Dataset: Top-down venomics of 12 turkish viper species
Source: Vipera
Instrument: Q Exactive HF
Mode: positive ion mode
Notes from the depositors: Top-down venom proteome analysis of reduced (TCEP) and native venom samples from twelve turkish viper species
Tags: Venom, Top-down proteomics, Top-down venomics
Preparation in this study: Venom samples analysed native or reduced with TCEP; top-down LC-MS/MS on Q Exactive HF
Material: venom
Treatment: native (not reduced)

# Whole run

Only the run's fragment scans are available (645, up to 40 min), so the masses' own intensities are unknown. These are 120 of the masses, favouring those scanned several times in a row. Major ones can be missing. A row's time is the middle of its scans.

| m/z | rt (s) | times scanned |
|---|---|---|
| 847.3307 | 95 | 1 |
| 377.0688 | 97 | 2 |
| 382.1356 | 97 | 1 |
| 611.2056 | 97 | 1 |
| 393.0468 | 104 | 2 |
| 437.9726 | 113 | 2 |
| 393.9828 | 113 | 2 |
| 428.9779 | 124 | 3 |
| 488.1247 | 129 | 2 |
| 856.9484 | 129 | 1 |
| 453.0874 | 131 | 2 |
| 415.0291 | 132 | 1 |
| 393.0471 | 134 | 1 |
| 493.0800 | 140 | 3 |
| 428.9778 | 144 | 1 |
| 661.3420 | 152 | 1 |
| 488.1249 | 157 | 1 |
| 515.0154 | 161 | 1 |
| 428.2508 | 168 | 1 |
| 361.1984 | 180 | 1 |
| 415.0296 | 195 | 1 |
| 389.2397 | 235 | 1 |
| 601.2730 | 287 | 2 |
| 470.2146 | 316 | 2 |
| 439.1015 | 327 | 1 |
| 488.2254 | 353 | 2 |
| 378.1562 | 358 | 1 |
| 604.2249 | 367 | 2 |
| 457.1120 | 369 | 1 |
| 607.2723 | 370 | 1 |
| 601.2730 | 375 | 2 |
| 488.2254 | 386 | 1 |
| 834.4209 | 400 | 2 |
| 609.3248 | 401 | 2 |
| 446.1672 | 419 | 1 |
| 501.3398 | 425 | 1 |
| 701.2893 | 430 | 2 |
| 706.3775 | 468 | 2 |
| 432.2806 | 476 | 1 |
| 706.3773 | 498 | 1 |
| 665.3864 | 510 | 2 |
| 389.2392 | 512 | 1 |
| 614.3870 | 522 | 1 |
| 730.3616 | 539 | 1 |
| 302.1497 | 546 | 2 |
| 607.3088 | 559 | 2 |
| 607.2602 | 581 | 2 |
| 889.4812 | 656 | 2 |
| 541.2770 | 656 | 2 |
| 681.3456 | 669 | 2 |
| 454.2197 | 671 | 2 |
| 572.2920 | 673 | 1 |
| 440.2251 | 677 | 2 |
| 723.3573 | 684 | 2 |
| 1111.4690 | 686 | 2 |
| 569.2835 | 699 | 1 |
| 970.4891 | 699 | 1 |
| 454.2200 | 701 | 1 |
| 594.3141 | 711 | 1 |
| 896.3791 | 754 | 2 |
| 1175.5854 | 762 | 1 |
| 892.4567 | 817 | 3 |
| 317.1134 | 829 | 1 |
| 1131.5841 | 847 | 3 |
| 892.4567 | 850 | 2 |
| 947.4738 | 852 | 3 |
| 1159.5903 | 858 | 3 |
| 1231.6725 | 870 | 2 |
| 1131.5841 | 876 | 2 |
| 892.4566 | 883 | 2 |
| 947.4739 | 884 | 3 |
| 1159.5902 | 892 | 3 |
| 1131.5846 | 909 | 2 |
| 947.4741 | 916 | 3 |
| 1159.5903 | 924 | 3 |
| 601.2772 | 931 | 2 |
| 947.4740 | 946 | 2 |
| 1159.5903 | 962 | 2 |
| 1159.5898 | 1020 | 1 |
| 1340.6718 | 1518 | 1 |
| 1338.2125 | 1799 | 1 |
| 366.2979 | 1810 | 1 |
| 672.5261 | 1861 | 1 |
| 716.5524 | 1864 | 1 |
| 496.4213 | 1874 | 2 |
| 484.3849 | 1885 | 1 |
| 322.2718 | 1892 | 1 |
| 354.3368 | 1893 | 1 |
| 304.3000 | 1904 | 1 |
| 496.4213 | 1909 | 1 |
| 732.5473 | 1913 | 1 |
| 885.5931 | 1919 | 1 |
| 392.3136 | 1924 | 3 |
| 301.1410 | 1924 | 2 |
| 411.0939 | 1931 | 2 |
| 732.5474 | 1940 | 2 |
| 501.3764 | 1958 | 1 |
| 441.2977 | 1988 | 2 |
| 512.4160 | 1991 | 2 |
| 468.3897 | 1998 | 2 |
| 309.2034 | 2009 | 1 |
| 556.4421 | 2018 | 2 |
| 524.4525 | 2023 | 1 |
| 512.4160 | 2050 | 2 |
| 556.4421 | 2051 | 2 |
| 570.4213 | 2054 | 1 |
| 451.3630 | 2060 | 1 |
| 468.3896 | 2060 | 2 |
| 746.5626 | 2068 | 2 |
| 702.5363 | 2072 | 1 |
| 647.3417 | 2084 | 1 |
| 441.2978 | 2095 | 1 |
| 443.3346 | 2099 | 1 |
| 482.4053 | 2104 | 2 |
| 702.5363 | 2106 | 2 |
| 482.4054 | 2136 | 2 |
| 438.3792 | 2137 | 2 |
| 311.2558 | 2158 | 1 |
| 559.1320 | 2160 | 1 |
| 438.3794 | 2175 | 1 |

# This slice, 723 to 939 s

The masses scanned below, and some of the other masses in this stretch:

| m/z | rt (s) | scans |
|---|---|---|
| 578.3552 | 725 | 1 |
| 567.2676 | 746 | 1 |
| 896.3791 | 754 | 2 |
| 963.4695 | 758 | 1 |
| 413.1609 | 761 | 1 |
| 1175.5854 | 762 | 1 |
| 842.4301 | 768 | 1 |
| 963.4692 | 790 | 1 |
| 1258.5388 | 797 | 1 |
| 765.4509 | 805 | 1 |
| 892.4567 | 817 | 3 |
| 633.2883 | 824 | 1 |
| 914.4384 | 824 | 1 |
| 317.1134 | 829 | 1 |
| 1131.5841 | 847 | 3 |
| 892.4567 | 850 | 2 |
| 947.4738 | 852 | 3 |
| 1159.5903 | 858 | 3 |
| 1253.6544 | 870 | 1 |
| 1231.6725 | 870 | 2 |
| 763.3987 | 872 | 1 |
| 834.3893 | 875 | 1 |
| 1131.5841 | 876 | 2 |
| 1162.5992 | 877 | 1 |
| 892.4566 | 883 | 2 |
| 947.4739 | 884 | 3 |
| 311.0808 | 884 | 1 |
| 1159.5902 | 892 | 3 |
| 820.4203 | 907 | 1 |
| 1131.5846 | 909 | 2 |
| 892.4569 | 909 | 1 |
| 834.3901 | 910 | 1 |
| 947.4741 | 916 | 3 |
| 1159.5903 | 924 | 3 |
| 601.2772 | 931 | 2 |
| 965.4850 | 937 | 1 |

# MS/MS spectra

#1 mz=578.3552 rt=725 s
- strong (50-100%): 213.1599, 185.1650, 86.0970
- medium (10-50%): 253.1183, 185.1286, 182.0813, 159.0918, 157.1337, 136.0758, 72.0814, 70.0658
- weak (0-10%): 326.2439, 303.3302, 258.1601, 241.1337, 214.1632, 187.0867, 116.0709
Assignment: C29H48N5O7+; most likely C29H47N5O7 as [M+H]+. No structure assigned.
Peaks:
  326.2439: C17H32N3O3+
  258.1601: C15H20N3O+
  253.1183: C12H17N2O4+
  241.1337: C15H17N2O+
  213.1599: C11H21N2O2+
  187.0867: C11H11N2O+
  185.1650: C10H21N2O+
  185.1286: C9H17N2O2+
  182.0813: C9H12NO3+
  159.0918: C10H11N2+
  157.1337: C8H17N2O+
  136.0758: C8H10NO+
  116.0709: C5H10NO2+
  86.0970: C5H12N+
  72.0814: C4H10N+
  70.0658: C4H8N+

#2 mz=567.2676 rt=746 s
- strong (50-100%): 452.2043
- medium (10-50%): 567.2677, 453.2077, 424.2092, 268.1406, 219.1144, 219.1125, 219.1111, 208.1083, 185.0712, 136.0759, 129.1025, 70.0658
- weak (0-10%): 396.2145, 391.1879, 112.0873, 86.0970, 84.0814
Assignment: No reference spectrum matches. Formula: undetermined. Fragments with one fitting formula: 136.0759 C8H10NO+, 129.1025 C6H13N2O+, 112.0873 C5H10N3+, 86.0970 C5H12N+.

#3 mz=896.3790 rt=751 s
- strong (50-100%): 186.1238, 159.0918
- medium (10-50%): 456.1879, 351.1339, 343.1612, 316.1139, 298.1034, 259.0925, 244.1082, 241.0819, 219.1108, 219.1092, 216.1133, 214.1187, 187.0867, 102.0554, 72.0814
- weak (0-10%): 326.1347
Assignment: C41H54N9O14+; most likely C41H53N9O14 as [M+H]+. No structure assigned. Likely class: Polypeptides.
Peaks:
  351.1339: C20H19N2O4+
  326.1347: C14H20N3O6+
  316.1139: C12H18N3O7+
  298.1034: C12H16N3O6+
  259.0925: C10H15N2O6+
  244.1082: C13H14N3O2+
  241.0819: C10H13N2O5+
  219.1108: C8H11N8+
  219.1092: C7H15N4O4+
  216.1133: C12H14N3O+
  214.1187: C9H16N3O3+
  187.0867: C11H11N2O+
  186.1238: C8H16N3O2+
  159.0918: C10H11N2+
  102.0554: C4H8NO2+
  72.0814: C4H10N+

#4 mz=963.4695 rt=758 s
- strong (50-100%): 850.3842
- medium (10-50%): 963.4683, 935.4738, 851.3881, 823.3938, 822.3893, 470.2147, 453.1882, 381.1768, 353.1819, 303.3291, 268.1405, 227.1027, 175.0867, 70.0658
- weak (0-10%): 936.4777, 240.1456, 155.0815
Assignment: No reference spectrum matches. Formula: undetermined. Neutral losses: CO to 935.4738. Fragments with one fitting formula: 155.0815 C7H11N2O2+.

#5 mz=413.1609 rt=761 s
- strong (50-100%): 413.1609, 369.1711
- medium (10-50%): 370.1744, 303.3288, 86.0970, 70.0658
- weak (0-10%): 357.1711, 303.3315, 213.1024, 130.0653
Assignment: Ion formula probably C24H21N4O3+.
Peaks:
  413.1609: precursor
  369.1711: C23H21N4O+ (CO2 lost)
  357.1711: C22H21N4O+ (C2O2 lost)
  213.1024: C13H13N2O+
  130.0653: C9H8N+
  70.0658: C4H8N+

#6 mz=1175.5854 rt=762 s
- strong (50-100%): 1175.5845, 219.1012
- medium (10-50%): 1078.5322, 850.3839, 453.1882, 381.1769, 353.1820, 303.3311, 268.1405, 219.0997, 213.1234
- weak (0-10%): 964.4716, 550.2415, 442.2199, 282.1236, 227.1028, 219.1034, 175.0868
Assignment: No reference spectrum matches. Formula: undetermined.

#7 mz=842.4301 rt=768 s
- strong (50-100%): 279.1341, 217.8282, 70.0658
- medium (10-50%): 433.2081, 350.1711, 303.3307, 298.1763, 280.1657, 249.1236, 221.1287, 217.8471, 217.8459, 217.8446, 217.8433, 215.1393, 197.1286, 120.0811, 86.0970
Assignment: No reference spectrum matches. Formula: undetermined. Fragments with one fitting formula: 120.0811 C8H10N+, 86.0970 C5H12N+. Often a marker: 120.0811 (phenylalanine immonium), 86.0970 (leucine or isoleucine immonium); isomers are possible.

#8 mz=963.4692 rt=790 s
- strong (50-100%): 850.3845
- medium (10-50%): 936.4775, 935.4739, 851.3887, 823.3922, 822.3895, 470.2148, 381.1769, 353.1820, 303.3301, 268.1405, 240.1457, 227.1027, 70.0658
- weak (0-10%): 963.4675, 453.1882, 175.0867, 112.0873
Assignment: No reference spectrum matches. Formula: undetermined. Neutral losses: CO to 935.4739. Fragments with one fitting formula: 112.0873 C5H10N3+.

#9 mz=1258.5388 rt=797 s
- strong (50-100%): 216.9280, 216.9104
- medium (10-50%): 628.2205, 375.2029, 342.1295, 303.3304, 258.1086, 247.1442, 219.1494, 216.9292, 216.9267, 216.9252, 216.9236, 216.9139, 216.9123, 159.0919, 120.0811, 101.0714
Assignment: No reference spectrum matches. Formula: undetermined. Fragments with one fitting formula: 159.0919 C10H11N2+, 120.0811 C8H10N+, 101.0714 C4H9N2O+. Often a marker: 159.0919 (tryptophan immonium), 120.0811 (phenylalanine immonium); isomers are possible.

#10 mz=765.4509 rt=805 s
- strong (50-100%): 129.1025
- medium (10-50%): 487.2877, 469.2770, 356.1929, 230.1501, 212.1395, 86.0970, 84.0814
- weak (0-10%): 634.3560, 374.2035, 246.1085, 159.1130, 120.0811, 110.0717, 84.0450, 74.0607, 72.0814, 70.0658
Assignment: C36H61N8O10+; most likely C36H60N8O10 as [M+H]+. No structure assigned.
Peaks:
  634.3560: C30H48N7O8+ (C6H13NO2 lost)
  487.2877: C21H39N6O7+
  246.1085: C9H16N3O5+
  230.1501: C10H20N3O3+
  212.1395: C10H18N3O2+
  159.1130: C7H15N2O2+
  129.1025: C6H13N2O+
  120.0811: C8H10N+
  110.0717: C5H8N3+
  86.0970: C5H12N+
  84.0814: C5H10N+
  84.0450: C4H6NO+
  74.0607: C3H8NO+
  72.0814: C4H10N+
  70.0658: C4H8N+

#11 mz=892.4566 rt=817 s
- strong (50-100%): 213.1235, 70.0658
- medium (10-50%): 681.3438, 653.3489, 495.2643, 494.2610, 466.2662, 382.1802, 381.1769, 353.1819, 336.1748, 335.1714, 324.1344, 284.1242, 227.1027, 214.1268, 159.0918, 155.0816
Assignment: C44H62N9O11+; most likely C44H61N9O11 as [M+H]+. No structure assigned.
Peaks:
  495.2643: C32H35N2O3+
  324.1344: C18H18N3O3+
  284.1242: C12H18N3O5+
  227.1027: C10H15N2O4+
  213.1235: C10H17N2O3+
  159.0918: C10H11N2+
  155.0816: C7H11N2O2+
  70.0658: C4H8N+

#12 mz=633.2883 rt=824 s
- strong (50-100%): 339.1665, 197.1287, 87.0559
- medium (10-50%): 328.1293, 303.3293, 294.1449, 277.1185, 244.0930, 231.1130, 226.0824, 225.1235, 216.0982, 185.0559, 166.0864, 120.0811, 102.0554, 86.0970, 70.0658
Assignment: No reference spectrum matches. Tentative formulas, best first: C29H41N6O10+ 0.09. Fragments with one fitting formula: 120.0811 C8H10N+, 102.0554 C4H8NO2+, 87.0559 C3H7N2O+, 86.0970 C5H12N+. Often a marker: 120.0811 (phenylalanine immonium), 86.0970 (leucine or isoleucine immonium); isomers are possible.

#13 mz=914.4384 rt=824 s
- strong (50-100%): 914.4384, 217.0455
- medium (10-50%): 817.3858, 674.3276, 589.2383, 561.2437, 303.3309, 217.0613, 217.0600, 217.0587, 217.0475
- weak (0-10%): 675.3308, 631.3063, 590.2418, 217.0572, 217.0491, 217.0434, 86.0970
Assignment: C44H61N9NaO11+; most likely C44H61N9O11 as [M+Na]+. No structure assigned. Another ion of the same compound would help confirm this.
Peaks:
  914.4384: precursor
  817.3858: C39H54N8NaO10+ (C5H7NO lost)
  217.0613: C11H9N2O3+
  217.0600: C9H7N5O2+•
  217.0572: C6H9N4O5+
  86.0970: C5H12N+

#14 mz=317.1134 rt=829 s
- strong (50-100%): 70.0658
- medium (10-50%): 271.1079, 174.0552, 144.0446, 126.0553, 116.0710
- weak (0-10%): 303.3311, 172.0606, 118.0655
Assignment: C16H17N2O5+; most likely C16H16N2O5 as [M+H]+. No structure assigned. Likely class: Carboxylic acids and derivatives.
Peaks:
  271.1079: C15H15N2O3+ (CH2O2 lost)
  174.0552: C10H8NO2+ (C6H9NO3 lost)
  172.0606: C7H10NO4+ (C9H7NO lost)
  144.0446: C9H6NO+ (C7H11NO4 lost)
  126.0553: C6H8NO2+ (C10H9NO3 lost)
  118.0655: C8H8N+ (C8H9NO5 lost)
  116.0710: C5H10NO2+
  70.0658: C4H8N+
Chance of each structure for C16H16N2O5 [M+H]+:
  O=C(c1c[nH]c2ccccc12)C(O)C(=O)N1CCCC1C(=O)O (in silico), p=0.18
  something else, p=0.82

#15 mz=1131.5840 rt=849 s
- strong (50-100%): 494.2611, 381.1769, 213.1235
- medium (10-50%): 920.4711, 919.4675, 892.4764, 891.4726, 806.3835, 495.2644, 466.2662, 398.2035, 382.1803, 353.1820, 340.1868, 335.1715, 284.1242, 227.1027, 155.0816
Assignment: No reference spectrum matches. Formula: undetermined. Fragments with one fitting formula: 155.0816 C7H11N2O2+.

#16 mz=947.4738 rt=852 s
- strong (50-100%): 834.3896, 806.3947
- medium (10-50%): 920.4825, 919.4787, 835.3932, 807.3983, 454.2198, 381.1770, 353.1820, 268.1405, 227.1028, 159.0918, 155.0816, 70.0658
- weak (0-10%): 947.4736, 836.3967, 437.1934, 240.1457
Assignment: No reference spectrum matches. Formula: undetermined. Neutral losses: CO to 919.4787. Fragments with one fitting formula: 159.0918 C10H11N2+, 155.0816 C7H11N2O2+. Often a marker: 159.0918 (tryptophan immonium); isomers are possible.

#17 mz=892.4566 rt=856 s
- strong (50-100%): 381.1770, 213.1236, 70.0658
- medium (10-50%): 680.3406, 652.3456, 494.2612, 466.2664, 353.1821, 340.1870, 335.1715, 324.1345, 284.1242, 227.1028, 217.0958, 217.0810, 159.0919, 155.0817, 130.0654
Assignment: C44H62N9O11+; most likely C44H61N9O11 as [M+H]+. No structure assigned.
Peaks:
  680.3406: C34H46N7O8+
  340.1870: C16H26N3O5+
  324.1345: C18H18N3O3+
  284.1242: C12H18N3O5+
  227.1028: C10H15N2O4+
  217.0958: C10H11N5O+•
  217.0810: C6H11N5O4+•
  213.1236: C10H17N2O3+
  159.0919: C10H11N2+
  155.0817: C7H11N2O2+
  130.0654: C9H8N+
  70.0658: C4H8N+

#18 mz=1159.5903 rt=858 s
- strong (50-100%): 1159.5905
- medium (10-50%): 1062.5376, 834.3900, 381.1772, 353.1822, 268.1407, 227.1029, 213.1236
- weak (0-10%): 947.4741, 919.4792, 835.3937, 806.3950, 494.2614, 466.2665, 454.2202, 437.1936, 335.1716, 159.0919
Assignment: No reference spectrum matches. Formula: undetermined. Fragments with one fitting formula: 159.0919 C10H11N2+. Often a marker: 159.0919 (tryptophan immonium); isomers are possible.

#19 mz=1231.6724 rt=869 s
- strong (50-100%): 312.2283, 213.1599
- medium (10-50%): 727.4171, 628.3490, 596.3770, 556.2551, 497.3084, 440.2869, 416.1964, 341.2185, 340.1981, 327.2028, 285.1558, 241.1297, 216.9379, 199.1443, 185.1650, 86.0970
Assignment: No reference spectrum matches. Formula: undetermined. Fragments with one fitting formula: 86.0970 C5H12N+. Often a marker: 86.0970 (leucine or isoleucine immonium); isomers are possible.

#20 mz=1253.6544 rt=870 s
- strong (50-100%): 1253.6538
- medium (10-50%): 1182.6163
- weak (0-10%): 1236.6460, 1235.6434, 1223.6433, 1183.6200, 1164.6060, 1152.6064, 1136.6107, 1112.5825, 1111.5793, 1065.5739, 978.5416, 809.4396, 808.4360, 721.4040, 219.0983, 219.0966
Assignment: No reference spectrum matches. Formula: undetermined. Neutral losses: H2O to 1235.6434, CH2O to 1223.6433.

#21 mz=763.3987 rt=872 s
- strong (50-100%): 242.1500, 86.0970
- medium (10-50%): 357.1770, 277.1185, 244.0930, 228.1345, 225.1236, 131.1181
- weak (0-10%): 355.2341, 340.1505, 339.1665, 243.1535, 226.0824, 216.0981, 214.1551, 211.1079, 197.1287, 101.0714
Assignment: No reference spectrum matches. Formula: undetermined. Fragments with one fitting formula: 131.1181 C6H15N2O+, 101.0714 C4H9N2O+, 86.0970 C5H12N+. Often a marker: 86.0970 (leucine or isoleucine immonium); isomers are possible.

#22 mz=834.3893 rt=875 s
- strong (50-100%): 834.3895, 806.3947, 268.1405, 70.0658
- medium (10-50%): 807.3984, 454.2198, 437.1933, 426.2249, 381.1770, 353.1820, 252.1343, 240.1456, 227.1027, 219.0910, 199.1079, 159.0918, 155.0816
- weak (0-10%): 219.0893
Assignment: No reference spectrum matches. Formula: undetermined. Neutral losses: CO to 806.3947. Fragments with one fitting formula: 159.0918 C10H11N2+, 155.0816 C7H11N2O2+. Often a marker: 159.0918 (tryptophan immonium); isomers are possible.

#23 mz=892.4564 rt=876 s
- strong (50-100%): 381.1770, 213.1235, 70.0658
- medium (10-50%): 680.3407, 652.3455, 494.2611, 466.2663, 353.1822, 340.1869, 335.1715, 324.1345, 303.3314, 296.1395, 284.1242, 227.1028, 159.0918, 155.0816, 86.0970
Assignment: C44H62N9O11+; most likely C44H61N9O11 as [M+H]+. No structure assigned.
Peaks:
  680.3407: C34H46N7O8+
  340.1869: C16H26N3O5+
  324.1345: C18H18N3O3+
  296.1395: C17H18N3O2+
  284.1242: C12H18N3O5+
  227.1028: C10H15N2O4+
  213.1235: C10H17N2O3+
  159.0918: C10H11N2+
  155.0816: C7H11N2O2+
  86.0970: C5H12N+
  70.0658: C4H8N+

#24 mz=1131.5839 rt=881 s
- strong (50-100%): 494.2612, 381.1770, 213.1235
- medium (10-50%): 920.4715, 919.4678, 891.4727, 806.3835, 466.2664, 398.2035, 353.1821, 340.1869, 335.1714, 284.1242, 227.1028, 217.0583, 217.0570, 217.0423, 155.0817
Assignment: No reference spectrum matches. Formula: undetermined. Fragments with one fitting formula: 155.0817 C7H11N2O2+.

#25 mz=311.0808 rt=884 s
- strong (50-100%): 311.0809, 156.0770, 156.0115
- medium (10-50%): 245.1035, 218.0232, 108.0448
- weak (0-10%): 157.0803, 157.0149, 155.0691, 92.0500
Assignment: [M+H]+ of Sulfadimethoxine (C12H14N4O4S); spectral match. COc1cc(NS(=O)(=O)c2ccc(N)cc2)nc(OC)n1 Alternative with the same formula: Sulfadoxine (COc1ncnc(NS(=O)(=O)c2ccc(N)cc2)c1OC).
Peaks:
  311.0809: precursor
  245.1035: C12H13N4O2+ (H2O2S lost)
  218.0232: C6H8N3O4S+ (C6H7N lost)
  156.0770: C6H10N3O2+ (C6H5NO2S lost)
  156.0115: C6H6NO2S+ (C6H9N3O2 lost)
  108.0448: C6H6NO+
  92.0500: C6H6N+

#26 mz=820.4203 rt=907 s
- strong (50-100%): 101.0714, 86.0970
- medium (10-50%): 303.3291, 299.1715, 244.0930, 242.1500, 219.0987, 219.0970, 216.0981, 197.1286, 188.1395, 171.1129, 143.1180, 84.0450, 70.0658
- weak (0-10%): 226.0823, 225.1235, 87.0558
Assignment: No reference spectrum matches. Formula: undetermined. Fragments with one fitting formula: 171.1129 C8H15N2O2+, 143.1180 C7H15N2O+, 101.0714 C4H9N2O+, 87.0558 C3H7N2O+, 86.0970 C5H12N+, 84.0450 C4H6NO+. Often a marker: 86.0970 (leucine or isoleucine immonium), 84.0450 (glutamate or glutamine fragment); isomers are possible.

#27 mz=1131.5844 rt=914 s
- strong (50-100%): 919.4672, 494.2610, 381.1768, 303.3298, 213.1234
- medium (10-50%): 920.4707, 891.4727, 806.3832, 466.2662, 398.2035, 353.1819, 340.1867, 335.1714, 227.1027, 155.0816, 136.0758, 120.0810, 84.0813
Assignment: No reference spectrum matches. Formula: undetermined. Fragments with one fitting formula: 155.0816 C7H11N2O2+, 136.0758 C8H10NO+, 120.0810 C8H10N+, 84.0813 C5H10N+. Often a marker: 136.0758 (tyrosine immonium), 120.0810 (phenylalanine immonium), 84.0813 (lysine or pipecolate immonium); isomers are possible.

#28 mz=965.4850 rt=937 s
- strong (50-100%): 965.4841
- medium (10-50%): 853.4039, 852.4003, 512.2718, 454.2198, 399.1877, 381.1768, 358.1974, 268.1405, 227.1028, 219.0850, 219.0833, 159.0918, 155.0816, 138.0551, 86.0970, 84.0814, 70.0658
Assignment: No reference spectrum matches. Formula: undetermined. Fragments with one fitting formula: 159.0918 C10H11N2+, 155.0816 C7H11N2O2+, 138.0551 C7H8NO2+, 86.0970 C5H12N+, 84.0814 C5H10N+. Often a marker: 159.0918 (tryptophan immonium), 86.0970 (leucine or isoleucine immonium), 84.0814 (lysine or pipecolate immonium); isomers are possible.

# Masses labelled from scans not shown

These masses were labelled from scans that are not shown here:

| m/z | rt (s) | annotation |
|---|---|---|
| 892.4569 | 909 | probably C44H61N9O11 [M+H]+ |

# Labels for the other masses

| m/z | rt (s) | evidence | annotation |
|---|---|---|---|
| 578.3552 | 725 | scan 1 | probably C29H47N5O7 [M+H]+ |
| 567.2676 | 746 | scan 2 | unlabelled |
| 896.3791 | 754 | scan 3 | probably C41H53N9O14 [M+H]+ |
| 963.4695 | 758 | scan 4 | unlabelled |
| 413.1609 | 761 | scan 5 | tentatively C24H21N4O3+ |
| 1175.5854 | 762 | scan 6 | unlabelled |
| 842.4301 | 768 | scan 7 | unlabelled |
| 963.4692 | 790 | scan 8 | unlabelled |
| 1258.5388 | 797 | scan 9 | unlabelled |
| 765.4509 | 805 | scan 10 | probably C36H60N8O10 [M+H]+ |
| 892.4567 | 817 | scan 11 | probably C44H61N9O11 [M+H]+ |
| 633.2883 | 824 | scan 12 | unlabelled |
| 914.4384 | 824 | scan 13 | probably C44H61N9O11 [M+Na]+ |
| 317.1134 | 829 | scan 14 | probably C16H16N2O5 [M+H]+ |
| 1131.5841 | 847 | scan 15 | unlabelled |
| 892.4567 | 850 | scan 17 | probably C44H61N9O11 [M+H]+ |
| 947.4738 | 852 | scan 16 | unlabelled |
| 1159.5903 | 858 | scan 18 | unlabelled |
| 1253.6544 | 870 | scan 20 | unlabelled |
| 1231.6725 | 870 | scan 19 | unlabelled |
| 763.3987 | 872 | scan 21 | unlabelled |
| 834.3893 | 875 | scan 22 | unlabelled |
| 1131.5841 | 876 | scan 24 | unlabelled |
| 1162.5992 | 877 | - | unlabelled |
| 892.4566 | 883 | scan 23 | probably C44H61N9O11 [M+H]+ |
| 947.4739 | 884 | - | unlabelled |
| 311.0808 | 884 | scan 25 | putatively Sulfadimethoxine or an isomer, C12H14N4O4S [M+H]+, often an added standard |
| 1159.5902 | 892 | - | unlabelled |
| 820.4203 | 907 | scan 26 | unlabelled |
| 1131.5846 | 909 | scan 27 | unlabelled |
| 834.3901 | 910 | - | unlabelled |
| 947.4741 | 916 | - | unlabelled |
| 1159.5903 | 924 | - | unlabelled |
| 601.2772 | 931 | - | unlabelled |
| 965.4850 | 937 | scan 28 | unlabelled |